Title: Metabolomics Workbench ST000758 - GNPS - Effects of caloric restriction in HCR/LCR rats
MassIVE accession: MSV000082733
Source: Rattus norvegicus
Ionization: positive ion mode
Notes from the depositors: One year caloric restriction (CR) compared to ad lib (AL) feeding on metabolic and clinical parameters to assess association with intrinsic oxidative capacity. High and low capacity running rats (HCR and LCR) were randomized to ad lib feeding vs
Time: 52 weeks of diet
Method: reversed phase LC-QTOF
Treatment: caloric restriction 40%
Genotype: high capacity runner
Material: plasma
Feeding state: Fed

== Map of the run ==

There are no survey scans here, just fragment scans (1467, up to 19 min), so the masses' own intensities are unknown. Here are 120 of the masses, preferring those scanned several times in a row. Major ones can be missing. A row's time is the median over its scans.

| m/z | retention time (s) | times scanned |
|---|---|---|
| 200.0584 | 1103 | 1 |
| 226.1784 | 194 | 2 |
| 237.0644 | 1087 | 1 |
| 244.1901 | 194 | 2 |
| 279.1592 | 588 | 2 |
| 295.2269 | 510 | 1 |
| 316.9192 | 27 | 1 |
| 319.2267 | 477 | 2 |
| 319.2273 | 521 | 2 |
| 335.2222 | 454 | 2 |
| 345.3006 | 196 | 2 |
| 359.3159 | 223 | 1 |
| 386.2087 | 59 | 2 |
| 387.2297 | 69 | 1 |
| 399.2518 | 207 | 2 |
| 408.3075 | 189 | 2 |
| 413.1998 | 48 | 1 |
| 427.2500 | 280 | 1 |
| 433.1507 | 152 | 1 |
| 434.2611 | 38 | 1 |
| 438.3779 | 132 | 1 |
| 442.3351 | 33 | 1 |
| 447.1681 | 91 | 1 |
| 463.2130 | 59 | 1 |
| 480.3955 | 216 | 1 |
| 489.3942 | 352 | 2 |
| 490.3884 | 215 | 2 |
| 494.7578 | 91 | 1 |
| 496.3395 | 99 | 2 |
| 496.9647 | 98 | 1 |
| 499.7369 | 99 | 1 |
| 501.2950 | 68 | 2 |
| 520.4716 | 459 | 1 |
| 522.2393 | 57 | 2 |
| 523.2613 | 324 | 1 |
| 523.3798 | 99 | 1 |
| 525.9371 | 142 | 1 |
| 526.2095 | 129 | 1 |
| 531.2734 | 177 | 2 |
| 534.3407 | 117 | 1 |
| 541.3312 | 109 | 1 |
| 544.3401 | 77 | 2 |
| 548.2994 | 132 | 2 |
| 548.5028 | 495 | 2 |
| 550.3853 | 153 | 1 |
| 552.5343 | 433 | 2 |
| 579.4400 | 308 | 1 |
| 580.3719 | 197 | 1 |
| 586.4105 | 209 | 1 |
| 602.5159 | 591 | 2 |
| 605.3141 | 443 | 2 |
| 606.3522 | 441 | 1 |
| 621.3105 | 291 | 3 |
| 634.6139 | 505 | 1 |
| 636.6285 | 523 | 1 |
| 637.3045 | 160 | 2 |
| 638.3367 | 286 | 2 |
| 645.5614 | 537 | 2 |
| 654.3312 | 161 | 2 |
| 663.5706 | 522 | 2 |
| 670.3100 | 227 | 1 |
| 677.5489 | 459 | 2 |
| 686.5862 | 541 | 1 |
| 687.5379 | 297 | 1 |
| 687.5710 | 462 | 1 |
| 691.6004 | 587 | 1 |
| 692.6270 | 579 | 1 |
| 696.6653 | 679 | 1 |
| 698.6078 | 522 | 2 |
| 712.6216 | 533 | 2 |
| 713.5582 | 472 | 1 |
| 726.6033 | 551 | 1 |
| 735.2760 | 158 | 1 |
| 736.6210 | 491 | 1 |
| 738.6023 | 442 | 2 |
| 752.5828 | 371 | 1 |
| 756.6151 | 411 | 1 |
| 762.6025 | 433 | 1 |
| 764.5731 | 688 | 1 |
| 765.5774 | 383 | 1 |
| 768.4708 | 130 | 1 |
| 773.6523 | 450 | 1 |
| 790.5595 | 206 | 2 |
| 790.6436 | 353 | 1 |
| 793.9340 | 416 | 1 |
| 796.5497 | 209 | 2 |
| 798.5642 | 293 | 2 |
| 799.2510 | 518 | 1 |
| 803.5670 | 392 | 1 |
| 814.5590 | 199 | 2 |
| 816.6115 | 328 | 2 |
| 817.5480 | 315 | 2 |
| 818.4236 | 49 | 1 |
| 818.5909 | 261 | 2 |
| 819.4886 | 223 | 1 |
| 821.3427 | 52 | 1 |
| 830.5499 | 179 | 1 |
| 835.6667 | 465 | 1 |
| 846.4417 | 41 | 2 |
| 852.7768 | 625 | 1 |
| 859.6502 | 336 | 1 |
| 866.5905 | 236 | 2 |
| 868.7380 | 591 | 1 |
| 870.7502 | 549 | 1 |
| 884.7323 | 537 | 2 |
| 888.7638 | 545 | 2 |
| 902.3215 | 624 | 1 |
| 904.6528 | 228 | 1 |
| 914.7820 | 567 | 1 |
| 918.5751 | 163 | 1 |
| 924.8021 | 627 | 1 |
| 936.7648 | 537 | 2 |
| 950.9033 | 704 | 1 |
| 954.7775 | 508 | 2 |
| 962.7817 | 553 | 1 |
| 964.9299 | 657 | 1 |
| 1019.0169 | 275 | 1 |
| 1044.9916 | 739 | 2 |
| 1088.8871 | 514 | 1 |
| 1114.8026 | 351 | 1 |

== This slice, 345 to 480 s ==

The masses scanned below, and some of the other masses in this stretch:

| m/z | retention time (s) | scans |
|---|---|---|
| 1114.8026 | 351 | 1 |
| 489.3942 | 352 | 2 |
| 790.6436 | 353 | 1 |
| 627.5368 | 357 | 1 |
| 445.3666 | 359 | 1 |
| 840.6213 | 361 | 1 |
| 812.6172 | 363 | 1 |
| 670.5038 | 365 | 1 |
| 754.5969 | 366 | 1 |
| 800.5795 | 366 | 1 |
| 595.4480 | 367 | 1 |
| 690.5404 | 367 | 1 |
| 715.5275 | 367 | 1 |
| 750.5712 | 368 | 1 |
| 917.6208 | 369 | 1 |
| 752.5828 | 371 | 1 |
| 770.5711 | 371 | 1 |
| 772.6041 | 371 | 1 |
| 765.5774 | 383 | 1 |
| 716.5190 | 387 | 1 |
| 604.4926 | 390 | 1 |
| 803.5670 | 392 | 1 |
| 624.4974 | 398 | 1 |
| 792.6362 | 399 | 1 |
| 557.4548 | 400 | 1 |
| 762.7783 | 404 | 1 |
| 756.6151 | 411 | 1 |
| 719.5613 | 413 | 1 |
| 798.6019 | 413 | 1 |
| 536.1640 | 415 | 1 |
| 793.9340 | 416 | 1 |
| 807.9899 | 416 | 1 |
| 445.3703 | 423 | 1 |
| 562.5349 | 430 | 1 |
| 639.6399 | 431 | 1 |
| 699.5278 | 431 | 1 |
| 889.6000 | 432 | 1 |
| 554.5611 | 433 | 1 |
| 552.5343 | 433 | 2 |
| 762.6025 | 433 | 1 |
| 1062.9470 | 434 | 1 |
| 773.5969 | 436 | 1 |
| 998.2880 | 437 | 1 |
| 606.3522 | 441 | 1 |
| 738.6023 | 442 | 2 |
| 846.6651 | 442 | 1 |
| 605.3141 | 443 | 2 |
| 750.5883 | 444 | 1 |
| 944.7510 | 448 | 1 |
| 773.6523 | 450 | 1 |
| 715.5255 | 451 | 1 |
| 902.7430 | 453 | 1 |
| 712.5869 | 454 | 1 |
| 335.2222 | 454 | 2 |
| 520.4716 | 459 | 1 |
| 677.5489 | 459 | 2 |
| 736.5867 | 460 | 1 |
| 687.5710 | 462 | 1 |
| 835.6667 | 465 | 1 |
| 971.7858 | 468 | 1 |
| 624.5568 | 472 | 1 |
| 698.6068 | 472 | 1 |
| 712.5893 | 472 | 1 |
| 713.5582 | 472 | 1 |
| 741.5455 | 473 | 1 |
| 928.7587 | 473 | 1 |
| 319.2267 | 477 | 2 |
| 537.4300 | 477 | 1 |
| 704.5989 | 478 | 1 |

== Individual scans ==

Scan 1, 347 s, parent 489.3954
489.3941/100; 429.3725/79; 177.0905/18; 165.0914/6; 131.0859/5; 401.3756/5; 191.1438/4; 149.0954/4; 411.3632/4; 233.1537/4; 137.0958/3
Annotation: Composition C31H53O4+; not identified further. Confidence 0.98.
Fragment ions: 131.0859: C10H11+; 137.0958: C9H13O+; 165.0914: C10H13O2+; 177.0905: C11H13O2+; 191.1438: C13H19O+; 233.1537: C15H21O2+; 411.3632: C29H47O+ (C2H6O3 lost); 429.3725: C29H49O2+ (C2H4O2 lost); 489.3941: C31H53O4+ (precursor)

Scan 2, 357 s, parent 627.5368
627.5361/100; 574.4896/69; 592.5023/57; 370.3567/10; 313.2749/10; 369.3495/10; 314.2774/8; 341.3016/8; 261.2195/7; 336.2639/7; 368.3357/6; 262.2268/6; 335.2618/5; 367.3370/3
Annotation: Ion formula probably C37H72NO6+. The selected precursor is its M+1 isotope peak.

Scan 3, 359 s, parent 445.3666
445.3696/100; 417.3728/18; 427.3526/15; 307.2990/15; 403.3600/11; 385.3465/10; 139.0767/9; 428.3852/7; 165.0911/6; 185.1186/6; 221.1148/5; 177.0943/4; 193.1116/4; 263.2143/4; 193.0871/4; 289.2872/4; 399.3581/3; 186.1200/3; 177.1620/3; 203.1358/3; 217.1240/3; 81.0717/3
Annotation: Ion formula probably C29H49O3+. Confidence 0.83.
Fragment ions: 165.0911: C10H13O2+; 185.1186: C10H17O3+; 193.0871: C11H13O3+; 217.1240: C14H17O2+; 307.2990: C21H39O+; 385.3465: C27H45O+ (C2H4O2 lost); 403.3600: C27H47O2+ (C2H2O lost); 417.3728: C28H49O2+ (CO lost); 445.3696: C29H49O3+ (precursor)

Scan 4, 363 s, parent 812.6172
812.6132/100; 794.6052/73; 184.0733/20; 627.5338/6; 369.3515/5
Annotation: Ion formula probably C46H87NO8P+. A better scan would help confirm this. Confidence 0.69.
Fragment ions: 184.0733: C5H15NO4P+; 369.3515: C27H45+; 627.5338: C41H71O4+; 794.6052: C46H85NO7P+ (H2O lost); 812.6132: C46H87NO8P+ (precursor)

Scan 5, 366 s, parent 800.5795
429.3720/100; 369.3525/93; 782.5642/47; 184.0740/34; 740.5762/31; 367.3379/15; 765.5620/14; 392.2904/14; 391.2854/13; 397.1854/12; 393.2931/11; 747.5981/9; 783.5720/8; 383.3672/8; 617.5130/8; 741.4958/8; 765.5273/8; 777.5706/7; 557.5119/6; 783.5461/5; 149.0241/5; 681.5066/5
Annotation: A weak lead: PC 36:3;O, C44H82NO9P, [M+H]+. Confidence 0.59.
Fragment ions: 149.0241: C8H5O3+; 184.0740: C5H15NO4P+; 367.3379: C27H43+; 369.3525: C27H45+; 383.3672: C28H47+; 391.2854: C24H39O4+; 429.3720: C29H49O2+; 617.5130: C39H69O5+; 740.5762: C43H81O7P+•

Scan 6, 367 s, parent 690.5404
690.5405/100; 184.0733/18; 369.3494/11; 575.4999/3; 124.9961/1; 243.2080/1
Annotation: Level 3: PC O-30:1 | C38H76NO7P | [M+H]+. Sum composition; the individual chains are not resolved.
Fragment ions: 184.0733: C5H15NO4P+; 690.5405: C38H77NO7P+ (precursor)

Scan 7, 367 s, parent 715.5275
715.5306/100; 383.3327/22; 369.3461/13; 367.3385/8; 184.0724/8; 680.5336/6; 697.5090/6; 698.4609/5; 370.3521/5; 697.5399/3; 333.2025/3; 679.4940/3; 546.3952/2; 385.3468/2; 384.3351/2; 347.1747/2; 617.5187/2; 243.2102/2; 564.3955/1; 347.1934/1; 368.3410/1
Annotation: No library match. Candidate ion formulas, none certain: C39H75N2O7S+, score 0.15.

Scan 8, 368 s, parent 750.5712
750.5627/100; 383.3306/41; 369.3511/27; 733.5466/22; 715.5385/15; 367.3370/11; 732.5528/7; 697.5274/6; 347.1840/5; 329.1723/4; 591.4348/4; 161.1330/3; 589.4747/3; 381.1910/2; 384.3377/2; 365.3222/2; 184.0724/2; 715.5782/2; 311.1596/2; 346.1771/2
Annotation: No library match. No confident formula. Neutral losses: NH3 to 733.5466, H2O + NH3 to 715.5385. Small ions: 161.1330 C12H17+.

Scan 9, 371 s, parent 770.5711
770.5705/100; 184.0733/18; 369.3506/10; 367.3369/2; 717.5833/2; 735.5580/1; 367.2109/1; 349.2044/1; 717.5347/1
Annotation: Ion formula probably C43H81NO8P+. Confidence 0.81.
Fragment ions: 184.0733: C5H15NO4P+; 367.3369: C27H43+; 369.3506: C27H45+; 770.5705: C43H81NO8P+ (precursor)

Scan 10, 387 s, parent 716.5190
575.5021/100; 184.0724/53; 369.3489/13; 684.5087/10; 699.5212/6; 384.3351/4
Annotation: Composition C39H75NO8P+; not identified further. Confidence 0.95. Likely class: Glycerophospholipids.
Fragment ions: 575.5021: C37H67O4+

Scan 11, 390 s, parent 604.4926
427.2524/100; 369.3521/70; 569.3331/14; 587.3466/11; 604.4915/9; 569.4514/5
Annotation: Ion formula probably C37H66NO5+. Some main peaks are unassigned, so the spectrum may be mixed.

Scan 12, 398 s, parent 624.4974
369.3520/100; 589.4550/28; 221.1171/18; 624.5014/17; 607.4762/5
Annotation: C40H66NO4+; most likely C40H62O4 as [M+NH4]+. No structure assigned. Confidence 0.96.
Structure candidates for C40H62O4 [M+NH4]+, most likely first: CC(C)CCCC(C)C1CCC2C3CC=C4CC(OC(=O)CCCCOC(=O)C5CC6C=CC5C6)CCC4(C)C3CCC12C 0.11; other 0.89
Fragment ions: 221.1171: C13H17O3+; 369.3520: C27H45+; 607.4762: C40H63O4+ (NH3 lost); 624.5014: C40H66NO4+ (precursor)

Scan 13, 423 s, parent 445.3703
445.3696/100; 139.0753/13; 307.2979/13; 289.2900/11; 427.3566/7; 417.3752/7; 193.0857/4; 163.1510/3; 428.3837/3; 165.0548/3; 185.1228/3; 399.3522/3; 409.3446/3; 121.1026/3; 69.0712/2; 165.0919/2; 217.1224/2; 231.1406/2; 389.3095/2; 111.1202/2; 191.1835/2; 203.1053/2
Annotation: Ion formula probably C29H49O3+. A better scan would help confirm this.

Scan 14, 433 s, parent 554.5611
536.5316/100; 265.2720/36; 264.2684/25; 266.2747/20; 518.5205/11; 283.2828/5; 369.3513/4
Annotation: Ion formula probably C34H72N3O2+. This ion alone may not settle the call. Confidence 0.70.
Fragment ions: 264.2684: C18H34N+

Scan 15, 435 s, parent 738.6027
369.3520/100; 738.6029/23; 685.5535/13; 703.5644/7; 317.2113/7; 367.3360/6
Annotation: Tentatively CCCCCC(O)C=CC1C(O)CC(=O)C1CC=CCCCC(=O)OC1CCC2(C)C(=CCC3C2CCC2(C)C(C(C)CCCC(C)C)CCC32)C1 or a related isomer (C47H76O5, [M+NH4]+). Confidence 0.51. Likely class: Steroids and steroid derivatives.
Structure candidates for C47H76O5 [M+NH4]+, most likely first: CCCCCC(O)C=CC1C(O)CC(=O)C1CC=CCCCC(=O)OC1CCC2(C)C(=CCC3C2CCC2(C)C(C(C)CCCC(C)C)CCC32)C1 0.30; other 0.70
Fragment ions: 317.2113: C20H29O3+; 367.3360: C27H43+; 369.3520: C27H45+; 685.5535: C47H73O3+ (2 H2O + NH3 lost); 703.5644: C47H75O4+ (H2O + NH3 lost); 738.6029: C47H80NO5+ (precursor)

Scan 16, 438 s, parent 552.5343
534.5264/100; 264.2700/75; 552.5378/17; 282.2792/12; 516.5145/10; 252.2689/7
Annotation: Level 3: Cer 18:1;O2/17:0 | C35H69NO3 | [M+H]+.
Fragment ions: 252.2689: C17H34N+; 264.2700: C18H34N+; 282.2792: C18H36NO+; 516.5145: C35H66NO+ (2 H2O lost); 534.5264: C35H68NO2+ (H2O lost); 552.5378: C35H70NO3+ (precursor)

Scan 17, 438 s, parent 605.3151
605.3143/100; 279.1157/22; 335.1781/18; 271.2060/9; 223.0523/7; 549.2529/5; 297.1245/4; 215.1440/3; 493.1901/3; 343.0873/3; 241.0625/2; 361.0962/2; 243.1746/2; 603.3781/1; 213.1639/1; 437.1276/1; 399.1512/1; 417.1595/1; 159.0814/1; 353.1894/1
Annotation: [M+H]+ of C33H50O6P2. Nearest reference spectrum Bis (2,4-di-tert-butylphenyl) pentaerythritol diphosphite, CC(C)(C)c1ccc(OP2OCC3(CO2)COP(Oc2ccc(C(C)(C)C)cc2C(C)(C)C)OC3)c(C(C)(C)C)c1; the fit is partial, so an isomer is as likely.
Fragment ions: 159.0814: C11H11O+; 213.1639: C16H21+; 215.1440: C15H19O+; 223.0523: C11H12O3P+; 243.1746: C17H23O+; 271.2060: C19H27O+; 279.1157: C15H20O3P+; 335.1781: C19H28O3P+; 605.3143: C33H51O6P2+ (precursor)

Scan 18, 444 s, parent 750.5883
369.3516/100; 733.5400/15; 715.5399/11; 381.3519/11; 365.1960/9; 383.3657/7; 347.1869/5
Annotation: Ion formula probably C44H80NO8+. Confidence 0.54.
Fragment ions: 347.1869: C20H27O5+; 365.1960: C20H29O6+; 369.3516: C27H45+; 381.3519: C28H45+

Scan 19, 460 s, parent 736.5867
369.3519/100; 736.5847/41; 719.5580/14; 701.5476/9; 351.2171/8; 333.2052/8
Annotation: C47H78NO5+; most likely C47H74O5 as [M+NH4]+. No structure assigned. Confidence 0.94. Likely class: Steroids and steroid derivatives.
Fragment ions: 333.2052: C20H29O4+; 351.2171: C20H31O5+; 369.3519: C27H45+; 736.5847: C47H78NO5+ (precursor)

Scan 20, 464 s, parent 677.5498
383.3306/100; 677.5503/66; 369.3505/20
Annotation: Ion formula probably C45H73O4+. Confidence 0.66. Likely class: Steroids and steroid derivatives.
Fragment ions: 369.3505: C27H45+; 383.3306: C27H43O+; 677.5503: C45H73O4+ (precursor)

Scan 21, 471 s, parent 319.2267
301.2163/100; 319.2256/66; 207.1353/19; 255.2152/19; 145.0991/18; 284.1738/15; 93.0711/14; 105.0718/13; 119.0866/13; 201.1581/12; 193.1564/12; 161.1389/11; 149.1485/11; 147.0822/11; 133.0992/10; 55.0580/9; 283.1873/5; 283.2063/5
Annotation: Composition C20H31O3+; not identified further.

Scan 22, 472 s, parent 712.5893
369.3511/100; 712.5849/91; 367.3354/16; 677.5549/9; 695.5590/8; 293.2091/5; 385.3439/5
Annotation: C45H78NO5+; most likely C45H74O5 as [M+NH4]+. No structure assigned. Confidence 0.81.
Structure candidates for C45H74O5 [M+NH4]+, most likely first: CCCCCC(O)C=CC1C(O)CC(O)C1CC=CCC(=O)OC1CCC2(C)C(=CCC3C2CCC2(C)C(C(C)CCCC(C)C)CCC32)C1 0.26; other 0.74
Fragment ions: 367.3354: C27H43+; 369.3511: C27H45+; 677.5549: C45H73O4+ (H2O + NH3 lost); 695.5590: C45H75O5+ (NH3 lost); 712.5849: C45H78NO5+ (precursor)

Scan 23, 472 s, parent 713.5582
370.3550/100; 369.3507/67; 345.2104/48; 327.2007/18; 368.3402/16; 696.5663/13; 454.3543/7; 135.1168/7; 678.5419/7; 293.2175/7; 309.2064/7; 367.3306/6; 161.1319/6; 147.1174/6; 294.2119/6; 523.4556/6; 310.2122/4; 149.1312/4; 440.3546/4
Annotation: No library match. No confident formula. Small ions: 147.1174 C11H15+, 135.1168 C10H15+.

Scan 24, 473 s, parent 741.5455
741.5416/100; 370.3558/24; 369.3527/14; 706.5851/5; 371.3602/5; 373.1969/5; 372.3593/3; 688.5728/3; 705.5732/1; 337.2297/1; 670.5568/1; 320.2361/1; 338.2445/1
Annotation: C47H74NaO5+; most likely C47H74O5 as [M+Na]+. No structure assigned. This ion alone may not settle the call. Confidence 0.73.
Fragment ions: 369.3527: C27H45+; 741.5416: C47H74NaO5+ (precursor)

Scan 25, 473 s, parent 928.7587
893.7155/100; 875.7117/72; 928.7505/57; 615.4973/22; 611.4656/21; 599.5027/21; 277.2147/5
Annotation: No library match. No confident formula.

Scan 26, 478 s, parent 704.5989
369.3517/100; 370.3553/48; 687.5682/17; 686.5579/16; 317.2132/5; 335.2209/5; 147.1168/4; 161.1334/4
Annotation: Ion formula probably C47H78NO3+. Confidence 0.58.
Fragment ions: 147.1168: C11H15+; 161.1334: C12H17+; 317.2132: C20H29O3+; 369.3517: C27H45+

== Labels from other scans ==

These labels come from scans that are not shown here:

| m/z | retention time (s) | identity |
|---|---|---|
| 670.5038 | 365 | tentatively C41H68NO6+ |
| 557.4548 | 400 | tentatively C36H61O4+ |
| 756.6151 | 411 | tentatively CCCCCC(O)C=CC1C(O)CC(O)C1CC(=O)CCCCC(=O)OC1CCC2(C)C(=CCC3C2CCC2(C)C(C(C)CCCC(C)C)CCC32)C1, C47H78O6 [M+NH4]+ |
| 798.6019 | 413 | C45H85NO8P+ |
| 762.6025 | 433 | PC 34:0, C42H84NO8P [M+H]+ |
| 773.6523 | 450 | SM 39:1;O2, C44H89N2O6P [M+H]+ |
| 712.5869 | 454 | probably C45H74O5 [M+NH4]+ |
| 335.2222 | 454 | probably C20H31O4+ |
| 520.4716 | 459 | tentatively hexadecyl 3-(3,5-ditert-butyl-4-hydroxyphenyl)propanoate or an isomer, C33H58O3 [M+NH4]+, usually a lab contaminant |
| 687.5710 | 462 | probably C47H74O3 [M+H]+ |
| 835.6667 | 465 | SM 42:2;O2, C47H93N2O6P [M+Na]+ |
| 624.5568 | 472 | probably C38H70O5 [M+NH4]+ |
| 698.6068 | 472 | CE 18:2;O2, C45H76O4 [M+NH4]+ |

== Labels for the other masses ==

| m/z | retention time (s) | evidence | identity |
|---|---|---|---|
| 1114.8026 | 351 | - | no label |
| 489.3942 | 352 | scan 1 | C31H53O4+ |
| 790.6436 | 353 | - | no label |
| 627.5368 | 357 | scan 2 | perhaps an isotope peak of C37H72NO6+ |
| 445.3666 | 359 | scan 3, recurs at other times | tentatively C29H49O3+ (perhaps background, or a peak's tail) |
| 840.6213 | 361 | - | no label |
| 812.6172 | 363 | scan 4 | tentatively C46H87NO8P+ |
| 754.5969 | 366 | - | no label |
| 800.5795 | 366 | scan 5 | tentatively PC 36:3;O, C44H82NO9P [M+H]+ |
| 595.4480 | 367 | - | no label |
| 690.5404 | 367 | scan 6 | PC O-30:1, C38H76NO7P [M+H]+ |
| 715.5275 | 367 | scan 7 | no label |
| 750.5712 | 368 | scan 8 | no label |
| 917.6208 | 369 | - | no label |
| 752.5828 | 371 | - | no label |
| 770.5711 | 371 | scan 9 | tentatively C43H81NO8P+ |
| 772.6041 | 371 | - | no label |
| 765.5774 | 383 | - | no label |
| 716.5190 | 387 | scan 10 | C39H75NO8P+ |
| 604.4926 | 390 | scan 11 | tentatively C37H66NO5+ (the spectrum may be mixed) |
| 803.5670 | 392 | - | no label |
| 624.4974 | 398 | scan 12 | probably C40H62O4 [M+NH4]+ |
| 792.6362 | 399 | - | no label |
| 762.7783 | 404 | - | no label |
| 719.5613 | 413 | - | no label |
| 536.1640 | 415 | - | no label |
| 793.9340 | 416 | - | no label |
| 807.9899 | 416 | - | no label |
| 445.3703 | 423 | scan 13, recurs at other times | tentatively C29H49O3+ (perhaps background, or a peak's tail) |
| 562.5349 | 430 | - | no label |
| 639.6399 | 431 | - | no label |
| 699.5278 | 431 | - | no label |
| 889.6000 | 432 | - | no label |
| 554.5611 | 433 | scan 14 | tentatively C34H72N3O2+ |
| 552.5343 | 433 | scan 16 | Cer 18:1;O2/17:0, C35H69NO3 [M+H]+ |
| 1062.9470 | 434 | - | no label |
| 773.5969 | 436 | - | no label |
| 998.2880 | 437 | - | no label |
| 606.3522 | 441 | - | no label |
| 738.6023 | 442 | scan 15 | tentatively CCCCCC(O)C=CC1C(O)CC(=O)C1CC=CCCCC(=O)OC1CCC2(C)C(=CCC3C2CCC2(C)C(C(C)CCCC(C)C)CCC32)C1 or an isomer, C47H76O5 [M+NH4]+ |
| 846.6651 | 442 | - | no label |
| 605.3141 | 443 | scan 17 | tentatively Bis (2,4-di-tert-butylphenyl) pentaerythritol diphosphite or an isomer, C33H50O6P2 [M+H]+, usually a lab contaminant |
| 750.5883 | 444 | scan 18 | tentatively C44H80NO8+ |
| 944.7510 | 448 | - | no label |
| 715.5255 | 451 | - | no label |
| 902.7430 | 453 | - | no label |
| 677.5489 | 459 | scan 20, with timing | probably [M+H-H2O]+ of the molecule that gives 712.5869 (C45H74O5) |
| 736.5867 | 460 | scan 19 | probably C47H74O5 [M+NH4]+ |
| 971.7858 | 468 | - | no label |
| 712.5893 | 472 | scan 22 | probably C45H74O5 [M+NH4]+ |
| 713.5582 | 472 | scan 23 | no label |
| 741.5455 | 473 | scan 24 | probably C47H74O5 [M+Na]+ |
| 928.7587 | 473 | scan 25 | no label |
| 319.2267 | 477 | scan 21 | probably C20H31O3+ |
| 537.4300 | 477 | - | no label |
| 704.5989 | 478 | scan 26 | tentatively C47H78NO3+ |

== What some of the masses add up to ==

- At 454 s, 2 masses probably come from one molecule, C45H74O5: 712.5869 [M+NH4]+ and 677.5489 [M+H-H2O]+.